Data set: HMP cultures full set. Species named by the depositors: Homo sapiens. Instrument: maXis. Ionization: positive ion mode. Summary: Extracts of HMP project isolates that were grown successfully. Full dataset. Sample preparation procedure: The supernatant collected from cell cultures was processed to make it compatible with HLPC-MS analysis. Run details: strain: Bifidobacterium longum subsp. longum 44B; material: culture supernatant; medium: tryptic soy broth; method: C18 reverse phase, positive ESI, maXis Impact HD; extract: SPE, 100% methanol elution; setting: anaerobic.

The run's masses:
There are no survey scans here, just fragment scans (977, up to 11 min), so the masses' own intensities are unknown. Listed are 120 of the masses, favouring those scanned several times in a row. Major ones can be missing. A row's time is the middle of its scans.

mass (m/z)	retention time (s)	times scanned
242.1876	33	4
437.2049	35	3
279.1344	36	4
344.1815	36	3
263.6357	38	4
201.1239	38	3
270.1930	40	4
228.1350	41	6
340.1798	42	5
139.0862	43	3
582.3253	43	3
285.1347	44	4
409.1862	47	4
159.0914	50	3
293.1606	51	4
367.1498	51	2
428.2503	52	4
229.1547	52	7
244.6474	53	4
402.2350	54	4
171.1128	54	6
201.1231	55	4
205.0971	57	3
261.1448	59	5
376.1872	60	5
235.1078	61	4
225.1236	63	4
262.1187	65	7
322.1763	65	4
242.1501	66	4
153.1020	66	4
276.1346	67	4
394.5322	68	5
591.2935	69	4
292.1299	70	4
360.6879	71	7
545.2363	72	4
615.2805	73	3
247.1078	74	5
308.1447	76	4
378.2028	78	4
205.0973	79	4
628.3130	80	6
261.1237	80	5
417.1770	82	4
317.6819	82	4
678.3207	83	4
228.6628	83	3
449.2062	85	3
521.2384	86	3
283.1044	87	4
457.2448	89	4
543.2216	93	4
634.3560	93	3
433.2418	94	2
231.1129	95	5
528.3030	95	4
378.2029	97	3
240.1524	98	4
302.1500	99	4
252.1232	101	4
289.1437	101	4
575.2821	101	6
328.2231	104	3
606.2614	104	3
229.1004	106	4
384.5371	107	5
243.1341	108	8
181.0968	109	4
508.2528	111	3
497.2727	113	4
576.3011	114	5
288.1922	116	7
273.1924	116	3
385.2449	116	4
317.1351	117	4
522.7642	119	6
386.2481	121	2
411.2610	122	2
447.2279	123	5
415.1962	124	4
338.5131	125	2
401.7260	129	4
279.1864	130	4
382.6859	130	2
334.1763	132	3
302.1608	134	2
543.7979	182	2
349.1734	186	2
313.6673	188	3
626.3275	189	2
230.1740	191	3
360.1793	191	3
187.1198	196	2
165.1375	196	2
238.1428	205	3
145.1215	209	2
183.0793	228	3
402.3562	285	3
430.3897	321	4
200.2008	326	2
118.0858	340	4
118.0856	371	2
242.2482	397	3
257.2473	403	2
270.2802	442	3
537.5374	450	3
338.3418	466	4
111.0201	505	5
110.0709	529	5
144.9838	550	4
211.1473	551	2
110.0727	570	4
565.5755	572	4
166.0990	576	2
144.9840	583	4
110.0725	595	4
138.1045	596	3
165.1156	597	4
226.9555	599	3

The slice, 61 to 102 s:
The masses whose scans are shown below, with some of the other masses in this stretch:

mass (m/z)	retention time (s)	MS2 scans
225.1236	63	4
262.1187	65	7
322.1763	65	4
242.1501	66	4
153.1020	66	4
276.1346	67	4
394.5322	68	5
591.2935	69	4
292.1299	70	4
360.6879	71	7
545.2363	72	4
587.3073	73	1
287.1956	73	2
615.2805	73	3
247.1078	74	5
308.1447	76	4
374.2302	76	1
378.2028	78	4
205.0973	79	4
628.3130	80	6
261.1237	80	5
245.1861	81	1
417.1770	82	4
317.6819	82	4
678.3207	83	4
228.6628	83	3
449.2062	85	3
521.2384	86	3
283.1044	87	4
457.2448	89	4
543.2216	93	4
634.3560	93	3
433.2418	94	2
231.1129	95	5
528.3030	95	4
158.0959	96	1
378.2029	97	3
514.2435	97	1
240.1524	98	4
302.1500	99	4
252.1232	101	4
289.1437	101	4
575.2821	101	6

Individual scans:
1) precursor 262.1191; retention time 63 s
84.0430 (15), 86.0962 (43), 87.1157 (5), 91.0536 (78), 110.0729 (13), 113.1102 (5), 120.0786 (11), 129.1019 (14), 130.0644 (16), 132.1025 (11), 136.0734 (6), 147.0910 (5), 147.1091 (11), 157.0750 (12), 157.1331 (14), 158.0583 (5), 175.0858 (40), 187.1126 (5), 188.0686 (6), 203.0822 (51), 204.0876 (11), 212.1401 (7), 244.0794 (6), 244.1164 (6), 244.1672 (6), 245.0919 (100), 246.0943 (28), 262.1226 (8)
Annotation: C13H16N3O3+; most likely C13H15N3O3 as [M+H]+. No structure assigned.
Assigned peaks: 84.0430: C4H6NO+ (loss of C9H10N2O2) | 86.0962: C5H12N+ (loss of C8H4N2O3) | 91.0536: C7H7+ (loss of C6H9N3O3) | 130.0644: C9H8N+ (loss of C4H8N2O3) | 147.0910: C9H11N2+ (loss of C4H5NO3) | 157.0750: C10H9N2+ (loss of C3H7NO3) | 158.0583: C10H8NO+ (loss of C3H8N2O2) | 175.0858: C10H11N2O+ (loss of C3H5NO2) | 188.0686: C11H10NO2+ (loss of C2H6N2O) | 203.0822: C11H11N2O2+ (loss of C2H5NO) | 245.0919: C13H13N2O3+ (loss of NH3)
Ranked candidates for C13H15N3O3 [M+H]+: 2-[(2S,5S)-5-benzyl-3,6-dioxopiperazin-2-yl]acetamide, NC(=O)CC1NC(=O)C(Cc2ccccc2)NC1=O (in silico), p=21% | something else, p=79%

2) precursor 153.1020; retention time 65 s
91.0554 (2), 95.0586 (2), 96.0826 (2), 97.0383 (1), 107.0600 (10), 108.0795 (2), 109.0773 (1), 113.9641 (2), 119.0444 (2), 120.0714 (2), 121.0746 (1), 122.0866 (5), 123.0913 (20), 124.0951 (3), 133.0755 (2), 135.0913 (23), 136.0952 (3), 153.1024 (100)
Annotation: C8H13N2O+; most likely C8H12N2O as [M+H]+. No structure assigned.
Assigned peaks: 97.0383: C4H5N2O+ (loss of C4H8) | 107.0600: C6H7N2+ (loss of C2H6O) | 108.0795: C7H10N+ (loss of CH3NO) | 121.0746: C7H9N2+ (loss of CH4O) | 123.0913: C7H11N2+ (loss of CH2O) | 135.0913: C8H11N2+ (loss of H2O) | 153.1024: precursor

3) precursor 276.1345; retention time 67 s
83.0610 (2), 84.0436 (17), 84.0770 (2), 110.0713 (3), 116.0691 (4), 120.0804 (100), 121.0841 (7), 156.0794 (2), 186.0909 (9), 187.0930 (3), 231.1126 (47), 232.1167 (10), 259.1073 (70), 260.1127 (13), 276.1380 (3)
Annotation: The ion is C14H18N3O3+.
Assigned peaks: 84.0436: C4H6NO+ (loss of C10H12N2O2) | 116.0691: C5H10NO2+ (loss of C9H8N2O) | 120.0804: C8H10N+ (loss of C6H8N2O3) | 186.0909: C12H12NO+ (loss of C2H6N2O2) | 231.1126: C13H15N2O2+ (loss of CH3NO) | 259.1073: C14H15N2O3+ (loss of NH3)

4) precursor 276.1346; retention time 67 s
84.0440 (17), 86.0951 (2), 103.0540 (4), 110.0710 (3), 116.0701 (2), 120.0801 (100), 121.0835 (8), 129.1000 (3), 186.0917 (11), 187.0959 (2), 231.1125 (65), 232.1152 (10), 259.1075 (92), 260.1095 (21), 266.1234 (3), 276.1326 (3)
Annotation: The ion is C14H18N3O3+.
Assigned peaks: 84.0440: C4H6NO+ (loss of C10H12N2O2) | 120.0801: C8H10N+ (loss of C6H8N2O3) | 186.0917: C12H12NO+ (loss of C2H6N2O2) | 231.1125: C13H15N2O2+ (loss of CH3NO) | 259.1075: C14H15N2O3+ (loss of NH3) | 276.1326: precursor

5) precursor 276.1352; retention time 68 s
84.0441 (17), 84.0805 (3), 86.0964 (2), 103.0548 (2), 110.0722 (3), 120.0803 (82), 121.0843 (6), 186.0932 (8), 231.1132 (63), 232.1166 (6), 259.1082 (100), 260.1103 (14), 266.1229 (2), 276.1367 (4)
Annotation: The ion is C14H18N3O3+.
Assigned peaks: 84.0441: C4H6NO+ (loss of C10H12N2O2) | 120.0803: C8H10N+ (loss of C6H8N2O3) | 231.1132: C13H15N2O2+ (loss of CH3NO) | 259.1082: C14H15N2O3+ (loss of NH3) | 276.1367: precursor

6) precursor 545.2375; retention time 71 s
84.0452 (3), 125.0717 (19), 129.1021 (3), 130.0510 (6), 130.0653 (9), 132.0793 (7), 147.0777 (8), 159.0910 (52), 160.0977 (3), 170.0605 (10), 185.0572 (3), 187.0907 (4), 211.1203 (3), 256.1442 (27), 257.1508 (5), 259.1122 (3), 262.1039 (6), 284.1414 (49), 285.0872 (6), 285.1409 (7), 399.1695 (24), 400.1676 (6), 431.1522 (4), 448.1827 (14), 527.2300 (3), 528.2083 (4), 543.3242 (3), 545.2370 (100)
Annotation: C25H33N6O8+; most likely C25H32N6O8 as [M+H]+. No structure assigned.
Assigned peaks: 84.0452: C4H6NO+ | 125.0717: C6H9N2O+ | 129.1021: C6H13N2O+ | 130.0510: C8H6N2+• | 130.0653: C9H8N+ | 132.0793: C9H10N+ | 147.0777: C8H9N3+• | 159.0910: C10H11N2+ | 170.0605: C11H8NO+ | 185.0572: C8H5N6+ | 256.1442: C15H18N3O+ | 284.1414: C21H18N+ | 400.1676: C17H26N3O8+ (loss of C8H7N3) | 431.1522: C20H23N4O7+ (loss of C5H10N2O) | 448.1827: C20H26N5O7+ (loss of C5H7NO) | 528.2083: C25H30N5O8+ (loss of NH3) | 545.2370: precursor
Ranked candidates for C25H32N6O8 [M+H]+: NC(=O)CCC(NC(=O)C(CC(=O)O)NC(=O)C(Cc1c[nH]c2ccccc12)NC(=O)C1CCCN1)C(=O)O (in silico), p=21% | something else, p=79%

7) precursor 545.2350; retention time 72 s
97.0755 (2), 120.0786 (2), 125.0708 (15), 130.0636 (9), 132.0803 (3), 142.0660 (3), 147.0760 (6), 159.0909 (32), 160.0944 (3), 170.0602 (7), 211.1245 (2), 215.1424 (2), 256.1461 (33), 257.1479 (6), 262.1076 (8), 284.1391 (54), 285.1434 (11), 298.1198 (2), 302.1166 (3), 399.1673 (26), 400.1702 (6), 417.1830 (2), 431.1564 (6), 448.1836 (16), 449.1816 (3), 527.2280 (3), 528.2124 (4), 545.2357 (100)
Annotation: C25H33N6O8+; most likely C25H32N6O8 as [M+H]+. No structure assigned. Class: Polypeptides.
Assigned peaks: 97.0755: C5H9N2+ | 125.0708: C6H9N2O+ | 130.0636: C9H8N+ | 132.0803: C9H10N+ | 147.0760: C5H11N2O3+ | 159.0909: C10H11N2+ | 170.0602: C11H8NO+ | 215.1424: C15H19O+ | 256.1461: C17H20O2+• | 284.1391: C16H18N3O2+ | 302.1166: C20H16NO2+ | 431.1564: C20H23N4O7+ (loss of C5H10N2O) | 449.1816: C24H25N4O5+ | 545.2357: precursor
Ranked candidates for C25H32N6O8 [M+H]+: NC(=O)CCC(NC(=O)C(CC(=O)O)NC(=O)C(Cc1c[nH]c2ccccc12)NC(=O)C1CCCN1)C(=O)O (in silico), p=21% | something else, p=79%

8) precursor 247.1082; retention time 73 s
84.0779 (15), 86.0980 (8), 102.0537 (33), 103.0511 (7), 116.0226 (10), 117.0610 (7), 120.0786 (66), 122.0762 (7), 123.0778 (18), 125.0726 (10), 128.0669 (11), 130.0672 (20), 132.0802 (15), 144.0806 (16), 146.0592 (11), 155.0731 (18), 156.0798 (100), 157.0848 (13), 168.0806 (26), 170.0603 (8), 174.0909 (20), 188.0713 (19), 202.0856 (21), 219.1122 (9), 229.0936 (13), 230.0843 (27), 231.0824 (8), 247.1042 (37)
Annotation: The ion is C13H15N2O3+.
Assigned peaks: 102.0537: C4H8NO2+ (loss of C9H7NO) | 103.0511: C3H7N2O2+ (loss of C10H8O) | 132.0802: C9H10N+ (loss of C4H5NO3) | 144.0806: C10H10N+ (loss of C3H5NO3) | 146.0592: C9H8NO+ (loss of C4H7NO2) | 155.0731: C11H9N+• | 156.0798: C11H10N+ (loss of C2H5NO3) | 168.0806: C12H10N+ (loss of CH5NO3) | 170.0603: C11H8NO+ (loss of C2H7NO2) | 174.0909: C11H12NO+ (loss of C2H3NO2) | 188.0713: C11H10NO2+ (loss of C2H5NO) | 202.0856: C12H12NO2+ (loss of CH3NO) | 219.1122: C12H15N2O2+ (loss of CO) | 247.1042: precursor

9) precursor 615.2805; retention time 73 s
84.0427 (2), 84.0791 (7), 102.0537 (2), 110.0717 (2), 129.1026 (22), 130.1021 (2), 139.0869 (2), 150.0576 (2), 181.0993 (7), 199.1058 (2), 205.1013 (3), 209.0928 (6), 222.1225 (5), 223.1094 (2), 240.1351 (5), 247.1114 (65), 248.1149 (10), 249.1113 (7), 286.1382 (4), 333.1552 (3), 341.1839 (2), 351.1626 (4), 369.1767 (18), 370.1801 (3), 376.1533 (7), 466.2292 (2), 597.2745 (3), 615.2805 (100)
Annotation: C26H43N6O9S+; most likely C26H42N6O9S as [M+H]+. No structure assigned.
Assigned peaks: 129.1026: C6H13N2O+ | 209.0928: C10H13N2O3+ | 222.1225: C11H16N3O2+ | 615.2805: precursor
Ranked candidates for C26H42N6O9S [M+H]+: CSCCC(NC(=O)C1CCCN1C(=O)C(CCC(=O)O)NC(=O)C(CCCCN)NC(=O)C1CCC(=O)N1)C(=O)O (in silico), p=23% | something else, p=77%

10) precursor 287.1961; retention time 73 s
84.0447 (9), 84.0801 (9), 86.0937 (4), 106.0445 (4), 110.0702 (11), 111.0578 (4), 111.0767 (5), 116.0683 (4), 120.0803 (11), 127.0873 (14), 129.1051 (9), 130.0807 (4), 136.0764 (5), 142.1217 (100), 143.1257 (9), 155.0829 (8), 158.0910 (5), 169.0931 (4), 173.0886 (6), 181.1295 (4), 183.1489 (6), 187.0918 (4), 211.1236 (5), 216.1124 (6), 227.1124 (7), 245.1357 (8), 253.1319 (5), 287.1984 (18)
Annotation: C14H27N2O4+; most likely C14H26N2O4 as [M+H]+. No structure assigned. Class: Carboxylic acids and derivatives.
Assigned peaks: 84.0447: C4H6NO+ | 84.0801: C5H10N+ | 120.0803: C8H10N+ | 127.0873: C6H11N2O+ (loss of C8H16O3) | 136.0764: C8H10NO+ | 142.1217: C8H16NO+ (loss of C6H11NO3) | 183.1489: C10H19N2O+ (loss of C4H8O3) | 287.1984: precursor

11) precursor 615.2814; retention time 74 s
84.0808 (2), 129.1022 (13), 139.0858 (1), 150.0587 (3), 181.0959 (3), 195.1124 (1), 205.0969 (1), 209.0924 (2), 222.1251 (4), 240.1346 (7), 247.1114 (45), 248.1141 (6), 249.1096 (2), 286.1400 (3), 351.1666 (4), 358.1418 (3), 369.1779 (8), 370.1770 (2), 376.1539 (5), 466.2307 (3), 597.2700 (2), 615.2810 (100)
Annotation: C26H43N6O9S+; most likely C26H42N6O9S as [M+H]+. No structure assigned.
Assigned peaks: 84.0808: C5H10N+ | 129.1022: C6H13N2O+ | 150.0587: C5H12NO2S+ | 181.0959: C9H13N2O2+ | 209.0924: C10H13N2O3+ | 240.1346: C11H18N3O3+ | 286.1400: C12H20N3O5+ | 597.2700: C26H41N6O8S+ (loss of H2O) | 615.2810: precursor
Ranked candidates for C26H42N6O9S [M+H]+: CSCCC(NC(=O)C1CCCN1C(=O)C(CCC(=O)O)NC(=O)C(CCCCN)NC(=O)C1CCC(=O)N1)C(=O)O (in silico), p=21% | something else, p=79%

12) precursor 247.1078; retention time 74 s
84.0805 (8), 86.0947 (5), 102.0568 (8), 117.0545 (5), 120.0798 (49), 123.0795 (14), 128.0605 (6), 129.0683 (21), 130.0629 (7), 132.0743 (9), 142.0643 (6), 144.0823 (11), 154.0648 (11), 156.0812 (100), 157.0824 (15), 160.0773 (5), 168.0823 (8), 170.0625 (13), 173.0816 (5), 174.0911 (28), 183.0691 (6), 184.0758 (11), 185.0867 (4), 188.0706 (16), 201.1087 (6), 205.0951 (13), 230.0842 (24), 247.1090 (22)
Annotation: The ion is C13H15N2O3+.
Assigned peaks: 84.0805: C5H10N+ (loss of C8H5NO3) | 117.0545: C5H9O3+ (loss of C8H6N2) | 120.0798: C8H10N+ (loss of C5H5NO3) | 123.0795: C8H11O+ (loss of C5H4N2O2) | 129.0683: C10H9+ (loss of C3H6N2O3) | 142.0643: C10H8N+ (loss of C3H7NO3) | 154.0648: C11H8N+ (loss of C2H7NO3) | 156.0812: C11H10N+ (loss of C2H5NO3) | 174.0911: C11H12NO+ (loss of C2H3NO2) | 184.0758: C12H10NO+ (loss of CH5NO2) | 188.0706: C11H10NO2+ (loss of C2H5NO) | 205.0951: C11H13N2O2+ (loss of C2H2O) | 247.1090: precursor

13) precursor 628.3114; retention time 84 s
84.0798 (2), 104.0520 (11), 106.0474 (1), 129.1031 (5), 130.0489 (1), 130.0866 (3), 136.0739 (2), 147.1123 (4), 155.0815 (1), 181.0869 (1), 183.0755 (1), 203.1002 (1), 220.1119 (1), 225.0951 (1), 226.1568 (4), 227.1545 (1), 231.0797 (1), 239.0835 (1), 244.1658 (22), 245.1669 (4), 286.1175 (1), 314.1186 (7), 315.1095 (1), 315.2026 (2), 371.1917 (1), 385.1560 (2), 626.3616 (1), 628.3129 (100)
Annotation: C27H46N7O8S+; most likely C27H45N7O8S as [M+H]+. No structure assigned. Class: Polypeptides.
Assigned peaks: 84.0798: C5H10N+ | 104.0520: C4H10NS+ | 130.0489: C5H8NO3+ | 130.0866: C6H12NO2+ | 147.1123: C6H15N2O2+ | 226.1568: C16H20N+ | 227.1545: C15H19N2+ | 244.1658: C11H22N3O3+ | 315.2026: C14H27N4O4+ | 628.3129: precursor
Ranked candidates for C27H45N7O8S [M+H]+: CSCCC(NC(=O)C(C)NC(=O)C1CCC(=O)N1)C(=O)NC(C)C(=O)N1CCCC1C(=O)NC(CCCCN)C(=O)O (in silico), p=20% | something else, p=80%

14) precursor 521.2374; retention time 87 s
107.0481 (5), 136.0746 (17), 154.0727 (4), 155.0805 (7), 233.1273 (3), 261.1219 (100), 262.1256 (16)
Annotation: The ion is C28H33N4O6+.
Assigned peaks: 107.0481: C7H7O+ | 136.0746: C8H10NO+ | 155.0805: C7H11N2O2+ | 261.1219: C14H17N2O3+

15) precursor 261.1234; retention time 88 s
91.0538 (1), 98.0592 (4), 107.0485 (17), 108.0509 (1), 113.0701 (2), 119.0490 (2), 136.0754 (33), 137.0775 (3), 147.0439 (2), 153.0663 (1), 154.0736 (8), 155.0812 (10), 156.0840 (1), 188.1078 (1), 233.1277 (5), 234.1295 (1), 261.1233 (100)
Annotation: [M+H]+ of cyclo(tyrosyl-prolyl) (C14H16N2O3); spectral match. O=C1C(Cc2ccc(O)cc2)N=C(O)C2CCCN12.
Assigned peaks: 91.0538: C7H7+ benzyl/tropylium | 98.0592: C5H8NO+ (loss of C9H9NO2) | 107.0485: C7H7O+ hydroxybenzyl | 113.0701: C5H9N2O+ (loss of C9H8O2) | 119.0490: C8H7O+ (loss of C6H10N2O2) | 136.0754: C8H10NO+ tyrosine immonium | 147.0439: C9H7O2+ (loss of C5H10N2O) | 153.0663: C7H9N2O2+ (loss of C7H8O) | 154.0736: C7H10N2O2+• | 155.0812: C7H11N2O2+ (loss of C7H6O) | 188.1078: C12H14NO+ (loss of C2H3NO2) | 233.1277: C13H17N2O2+ (loss of CO) | 261.1233: precursor

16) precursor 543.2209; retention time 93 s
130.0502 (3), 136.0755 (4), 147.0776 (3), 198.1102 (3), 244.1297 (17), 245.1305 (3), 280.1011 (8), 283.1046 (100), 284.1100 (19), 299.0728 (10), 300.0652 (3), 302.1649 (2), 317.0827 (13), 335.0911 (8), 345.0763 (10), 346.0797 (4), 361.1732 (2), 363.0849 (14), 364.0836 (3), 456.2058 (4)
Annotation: The ion is C28H32N4NaO6+. Class: Carboxylic acids and derivatives.
Assigned peaks: 299.0728: C12H12N4NaO4+ | 317.0827: C12H14N4NaO5+ | 345.0763: C21H13O5+ (loss of C7H19N4NaO)

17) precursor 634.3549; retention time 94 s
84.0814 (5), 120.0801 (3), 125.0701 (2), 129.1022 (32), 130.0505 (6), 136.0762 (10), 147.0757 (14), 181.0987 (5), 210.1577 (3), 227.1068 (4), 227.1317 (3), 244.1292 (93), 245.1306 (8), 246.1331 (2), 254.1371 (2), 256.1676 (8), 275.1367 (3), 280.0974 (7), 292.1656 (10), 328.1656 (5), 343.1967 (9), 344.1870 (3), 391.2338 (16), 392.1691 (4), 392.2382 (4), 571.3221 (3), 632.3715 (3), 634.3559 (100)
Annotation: C30H48N7O8+; most likely C30H47N7O8 as [M+H]+. No structure assigned. Class: Carboxylic acids and derivatives.
Assigned peaks: 84.0814: C5H10N+ | 129.1022: C6H13N2O+ | 130.0505: C5H8NO3+ | 136.0762: C8H10NO+ | 147.0757: C5H11N2O3+ | 227.1068: C15H15O2+ | 292.1656: C15H22N3O3+ | 328.1656: C18H22N3O3+ | 343.1967: C15H27N4O5+ | 634.3559: precursor
Ranked candidates for C30H47N7O8 [M+H]+: CC(C)C(NC(=O)C(CCCCN)NC(=O)C(N)Cc1ccc(O)cc1)C(=O)N1CCCC1C(=O)NC(CCC(N)=O)C(=O)O (in silico), p=21% | CC(C)C(NC(=O)C(Cc1ccc(O)cc1)NC(=O)C(N)CCCCN)C(=O)N1CCCC1C(=O)NC(CCC(N)=O)C(=O)O (in silico), p=4% | something else, p=75%

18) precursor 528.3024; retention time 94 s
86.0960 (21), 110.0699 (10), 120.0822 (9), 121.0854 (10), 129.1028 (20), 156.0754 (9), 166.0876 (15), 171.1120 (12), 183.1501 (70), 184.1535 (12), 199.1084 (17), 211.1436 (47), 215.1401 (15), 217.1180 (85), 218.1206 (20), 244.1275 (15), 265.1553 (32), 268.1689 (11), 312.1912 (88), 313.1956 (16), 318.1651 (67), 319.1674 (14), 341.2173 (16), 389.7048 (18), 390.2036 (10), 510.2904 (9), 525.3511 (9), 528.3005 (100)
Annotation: C24H42N5O8+; most likely C24H41N5O8 as [M+H]+. No structure assigned.
Assigned peaks: 86.0960: C5H12N+ | 110.0699: C5H8N3+ | 121.0854: C5H13O3+ | 129.1028: C6H13N2O+ | 156.0754: C6H10N3O2+ | 171.1120: C8H15N2O2+ | 199.1084: C9H15N2O3+ | 211.1436: C11H19N2O2+ | 215.1401: C13H17N3+• | 217.1180: C9H17N2O4+ | 244.1275: C10H18N3O4+ | 265.1553: C14H21N2O3+ | 268.1689: C18H22NO+ | 312.1912: C15H26N3O4+ | 318.1651: C13H24N3O6+ | 510.2904: C24H40N5O7+ (loss of H2O) | 528.3005: precursor

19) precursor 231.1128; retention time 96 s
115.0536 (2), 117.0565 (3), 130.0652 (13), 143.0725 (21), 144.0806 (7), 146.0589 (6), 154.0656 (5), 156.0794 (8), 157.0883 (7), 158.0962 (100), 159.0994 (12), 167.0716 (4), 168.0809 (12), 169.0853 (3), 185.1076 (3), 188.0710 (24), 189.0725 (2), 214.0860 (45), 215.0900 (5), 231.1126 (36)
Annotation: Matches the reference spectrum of Tetrahydroharman-3-carboxylic acid. Formula C13H14N2O2, ion [M+H]+, structure CC1NC(C(=O)O)Cc2c1[nH]c1ccccc21.
Assigned peaks: 115.0536: C9H7+ (loss of C4H8N2O2) | 130.0652: C9H8N+ indolylmethyl (quinolinium) | 143.0725: C10H9N+• | 144.0806: C10H10N+ (loss of C3H5NO2) | 146.0589: C9H8NO+ (loss of C4H7NO) | 154.0656: C11H8N+ (loss of C2H7NO2) | 156.0794: C11H10N+ (loss of C2H5NO2) | 158.0962: C11H12N+ (loss of C2H3NO2) | 168.0809: C12H10N+ (loss of CH5NO2) | 185.1076: C12H13N2+ (loss of CH2O2) | 188.0710: C11H10NO2+ (loss of C2H5N) | 214.0860: C13H12NO2+ (loss of NH3) | 231.1126: precursor

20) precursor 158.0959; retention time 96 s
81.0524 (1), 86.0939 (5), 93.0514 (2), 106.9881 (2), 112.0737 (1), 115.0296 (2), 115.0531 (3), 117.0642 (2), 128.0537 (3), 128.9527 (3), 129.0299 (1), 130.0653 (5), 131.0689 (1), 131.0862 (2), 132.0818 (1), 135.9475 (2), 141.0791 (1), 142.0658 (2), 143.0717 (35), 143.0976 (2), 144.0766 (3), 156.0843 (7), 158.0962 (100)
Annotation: The ion is C11H12N+. May be an in-source fragment.
Assigned peaks: 115.0531: C9H7+ (loss of C2H5N) | 130.0653: C9H8N+ (loss of C2H4) | 131.0862: C10H11+ (loss of HCN) | 142.0658: C10H8N+ (loss of CH4) | 143.0717: C10H9N+• | 158.0962: precursor

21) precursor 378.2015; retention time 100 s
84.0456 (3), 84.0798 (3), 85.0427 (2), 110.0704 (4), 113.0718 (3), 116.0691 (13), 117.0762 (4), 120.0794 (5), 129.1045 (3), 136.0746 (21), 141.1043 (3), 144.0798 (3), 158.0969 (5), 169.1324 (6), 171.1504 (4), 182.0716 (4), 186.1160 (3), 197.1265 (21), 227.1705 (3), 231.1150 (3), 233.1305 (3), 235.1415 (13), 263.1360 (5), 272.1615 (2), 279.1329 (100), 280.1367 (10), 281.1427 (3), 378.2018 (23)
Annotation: C19H28N3O5+; most likely C19H27N3O5 as [M+H]+. No structure assigned.
Assigned peaks: 110.0704: C5H8N3+ | 116.0691: C5H10NO2+ | 120.0794: C8H10N+ | 136.0746: C8H10NO+ | 158.0969: C11H12N+ | 169.1324: C9H17N2O+ | 197.1265: C10H17N2O2+ (loss of C9H11NO3) | 279.1329: C14H19N2O4+ (loss of C5H9NO) | 378.2018: precursor
Ranked candidates for C19H27N3O5 [M+H]+: Val-Tyr-Pro, CC(C)C(N)C(=O)NC(Cc1ccc(O)cc1)C(=O)N1CCCC1C(=O)O, p=12% | Val-Pro-Tyr, CC(C)C(N)C(=O)N1CCCC1C(=O)NC(Cc1ccc(O)cc1)C(=O)O, p=7% | something else, p=81%

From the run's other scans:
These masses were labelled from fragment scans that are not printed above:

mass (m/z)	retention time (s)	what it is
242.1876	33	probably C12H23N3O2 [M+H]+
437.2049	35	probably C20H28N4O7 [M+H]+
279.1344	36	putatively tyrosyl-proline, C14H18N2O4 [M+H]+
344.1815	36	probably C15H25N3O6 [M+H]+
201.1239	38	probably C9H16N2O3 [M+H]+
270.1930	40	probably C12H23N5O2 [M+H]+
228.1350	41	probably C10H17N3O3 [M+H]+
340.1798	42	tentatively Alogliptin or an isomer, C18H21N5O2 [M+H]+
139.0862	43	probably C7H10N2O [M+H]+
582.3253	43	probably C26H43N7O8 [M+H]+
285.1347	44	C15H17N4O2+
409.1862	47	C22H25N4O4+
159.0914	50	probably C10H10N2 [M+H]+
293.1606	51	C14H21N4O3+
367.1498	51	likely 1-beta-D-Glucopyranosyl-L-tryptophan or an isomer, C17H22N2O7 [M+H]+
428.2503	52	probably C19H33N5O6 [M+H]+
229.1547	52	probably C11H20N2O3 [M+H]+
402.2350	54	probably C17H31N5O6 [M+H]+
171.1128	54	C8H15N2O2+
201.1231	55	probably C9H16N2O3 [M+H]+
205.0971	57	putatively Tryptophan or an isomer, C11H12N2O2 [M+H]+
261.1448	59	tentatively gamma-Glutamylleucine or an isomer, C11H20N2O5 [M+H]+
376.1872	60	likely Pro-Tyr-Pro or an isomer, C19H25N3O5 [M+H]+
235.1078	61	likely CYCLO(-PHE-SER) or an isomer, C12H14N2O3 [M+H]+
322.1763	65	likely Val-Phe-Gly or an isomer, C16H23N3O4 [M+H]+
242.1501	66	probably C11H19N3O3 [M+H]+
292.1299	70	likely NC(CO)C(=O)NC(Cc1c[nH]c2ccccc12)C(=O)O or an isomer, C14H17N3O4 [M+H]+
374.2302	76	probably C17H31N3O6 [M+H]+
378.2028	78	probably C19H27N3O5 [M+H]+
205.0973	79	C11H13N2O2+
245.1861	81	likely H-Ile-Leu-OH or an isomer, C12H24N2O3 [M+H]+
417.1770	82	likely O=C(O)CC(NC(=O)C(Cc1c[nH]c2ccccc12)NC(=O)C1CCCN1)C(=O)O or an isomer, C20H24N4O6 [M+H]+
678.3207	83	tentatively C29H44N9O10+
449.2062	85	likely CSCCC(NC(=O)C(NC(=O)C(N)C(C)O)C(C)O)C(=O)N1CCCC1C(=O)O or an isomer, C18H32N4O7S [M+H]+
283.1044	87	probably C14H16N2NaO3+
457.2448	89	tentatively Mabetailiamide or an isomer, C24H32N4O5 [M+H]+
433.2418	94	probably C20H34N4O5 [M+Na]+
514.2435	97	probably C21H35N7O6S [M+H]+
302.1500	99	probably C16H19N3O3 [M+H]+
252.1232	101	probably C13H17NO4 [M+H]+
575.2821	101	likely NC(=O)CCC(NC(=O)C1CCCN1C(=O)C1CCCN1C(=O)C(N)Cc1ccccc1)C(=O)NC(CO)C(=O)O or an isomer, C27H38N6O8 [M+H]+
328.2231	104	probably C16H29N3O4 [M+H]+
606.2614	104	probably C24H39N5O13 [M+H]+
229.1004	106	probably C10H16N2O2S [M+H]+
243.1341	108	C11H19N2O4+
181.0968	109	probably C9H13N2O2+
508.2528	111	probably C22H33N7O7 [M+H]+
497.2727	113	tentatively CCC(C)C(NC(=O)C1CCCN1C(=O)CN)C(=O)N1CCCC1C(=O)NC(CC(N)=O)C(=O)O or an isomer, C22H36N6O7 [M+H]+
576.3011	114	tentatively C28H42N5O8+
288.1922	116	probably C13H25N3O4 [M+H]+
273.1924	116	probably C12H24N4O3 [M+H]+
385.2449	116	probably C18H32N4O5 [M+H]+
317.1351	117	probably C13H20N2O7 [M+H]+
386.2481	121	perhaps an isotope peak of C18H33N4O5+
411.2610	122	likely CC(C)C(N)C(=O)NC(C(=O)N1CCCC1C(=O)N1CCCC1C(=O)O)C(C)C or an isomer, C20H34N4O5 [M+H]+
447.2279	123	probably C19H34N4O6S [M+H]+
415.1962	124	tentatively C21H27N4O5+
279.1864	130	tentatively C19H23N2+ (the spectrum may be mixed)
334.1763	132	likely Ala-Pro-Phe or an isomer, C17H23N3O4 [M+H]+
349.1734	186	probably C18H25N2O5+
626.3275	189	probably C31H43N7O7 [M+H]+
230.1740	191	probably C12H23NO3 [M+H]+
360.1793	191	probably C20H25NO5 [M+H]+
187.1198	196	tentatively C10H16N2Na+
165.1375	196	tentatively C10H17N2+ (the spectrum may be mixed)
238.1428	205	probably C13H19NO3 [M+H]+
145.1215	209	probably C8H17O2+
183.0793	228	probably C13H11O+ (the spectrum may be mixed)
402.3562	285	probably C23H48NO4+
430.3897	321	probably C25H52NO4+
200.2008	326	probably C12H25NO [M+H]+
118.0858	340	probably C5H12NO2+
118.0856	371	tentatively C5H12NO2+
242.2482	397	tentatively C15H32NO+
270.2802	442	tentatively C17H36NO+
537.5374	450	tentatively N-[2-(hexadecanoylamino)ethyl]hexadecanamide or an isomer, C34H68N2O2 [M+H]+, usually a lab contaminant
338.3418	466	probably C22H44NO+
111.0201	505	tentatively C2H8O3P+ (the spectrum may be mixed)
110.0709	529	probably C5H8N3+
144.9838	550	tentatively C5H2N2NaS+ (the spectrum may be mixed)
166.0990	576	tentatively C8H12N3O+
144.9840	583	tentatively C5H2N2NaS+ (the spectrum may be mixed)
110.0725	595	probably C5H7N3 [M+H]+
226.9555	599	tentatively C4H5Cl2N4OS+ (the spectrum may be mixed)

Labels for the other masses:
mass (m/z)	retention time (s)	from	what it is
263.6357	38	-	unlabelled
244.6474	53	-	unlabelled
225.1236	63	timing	probably [M+H-NH3]+ of the molecule that gives 242.1501 (C11H19N3O3)
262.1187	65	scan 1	probably C13H15N3O3 [M+H]+
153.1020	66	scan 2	probably C8H12N2O [M+H]+
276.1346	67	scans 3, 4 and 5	C14H18N3O3+
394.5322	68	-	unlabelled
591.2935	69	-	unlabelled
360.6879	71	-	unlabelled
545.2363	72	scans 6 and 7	probably C25H32N6O8 [M+H]+
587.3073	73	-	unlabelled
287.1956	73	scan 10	probably C14H26N2O4 [M+H]+
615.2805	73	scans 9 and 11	probably C26H42N6O9S [M+H]+
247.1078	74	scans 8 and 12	C13H15N2O3+
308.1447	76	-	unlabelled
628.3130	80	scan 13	probably C27H45N7O8S [M+H]+
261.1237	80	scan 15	putatively cyclo(tyrosyl-prolyl), C14H16N2O3 [M+H]+
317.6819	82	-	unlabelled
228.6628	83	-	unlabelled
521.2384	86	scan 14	C28H33N4O6+
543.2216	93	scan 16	C28H32N4NaO6+
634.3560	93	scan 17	probably C30H47N7O8 [M+H]+
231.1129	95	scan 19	putatively Tetrahydroharman-3-carboxylic acid, C13H14N2O2 [M+H]+
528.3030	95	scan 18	probably C24H41N5O8 [M+H]+
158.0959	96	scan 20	C11H12N+
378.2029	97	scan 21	probably C19H27N3O5 [M+H]+
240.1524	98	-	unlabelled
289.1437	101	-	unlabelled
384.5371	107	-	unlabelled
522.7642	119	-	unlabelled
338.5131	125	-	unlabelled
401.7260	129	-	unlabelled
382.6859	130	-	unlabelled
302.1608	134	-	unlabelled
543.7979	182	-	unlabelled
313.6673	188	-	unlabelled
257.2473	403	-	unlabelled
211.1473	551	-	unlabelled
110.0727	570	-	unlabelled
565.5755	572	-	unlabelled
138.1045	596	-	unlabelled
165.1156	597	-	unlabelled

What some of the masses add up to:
- At 66 s, 2 masses probably come from one molecule, C11H19N3O3: 242.1501 [M+H]+ and 225.1236 [M+H-NH3]+.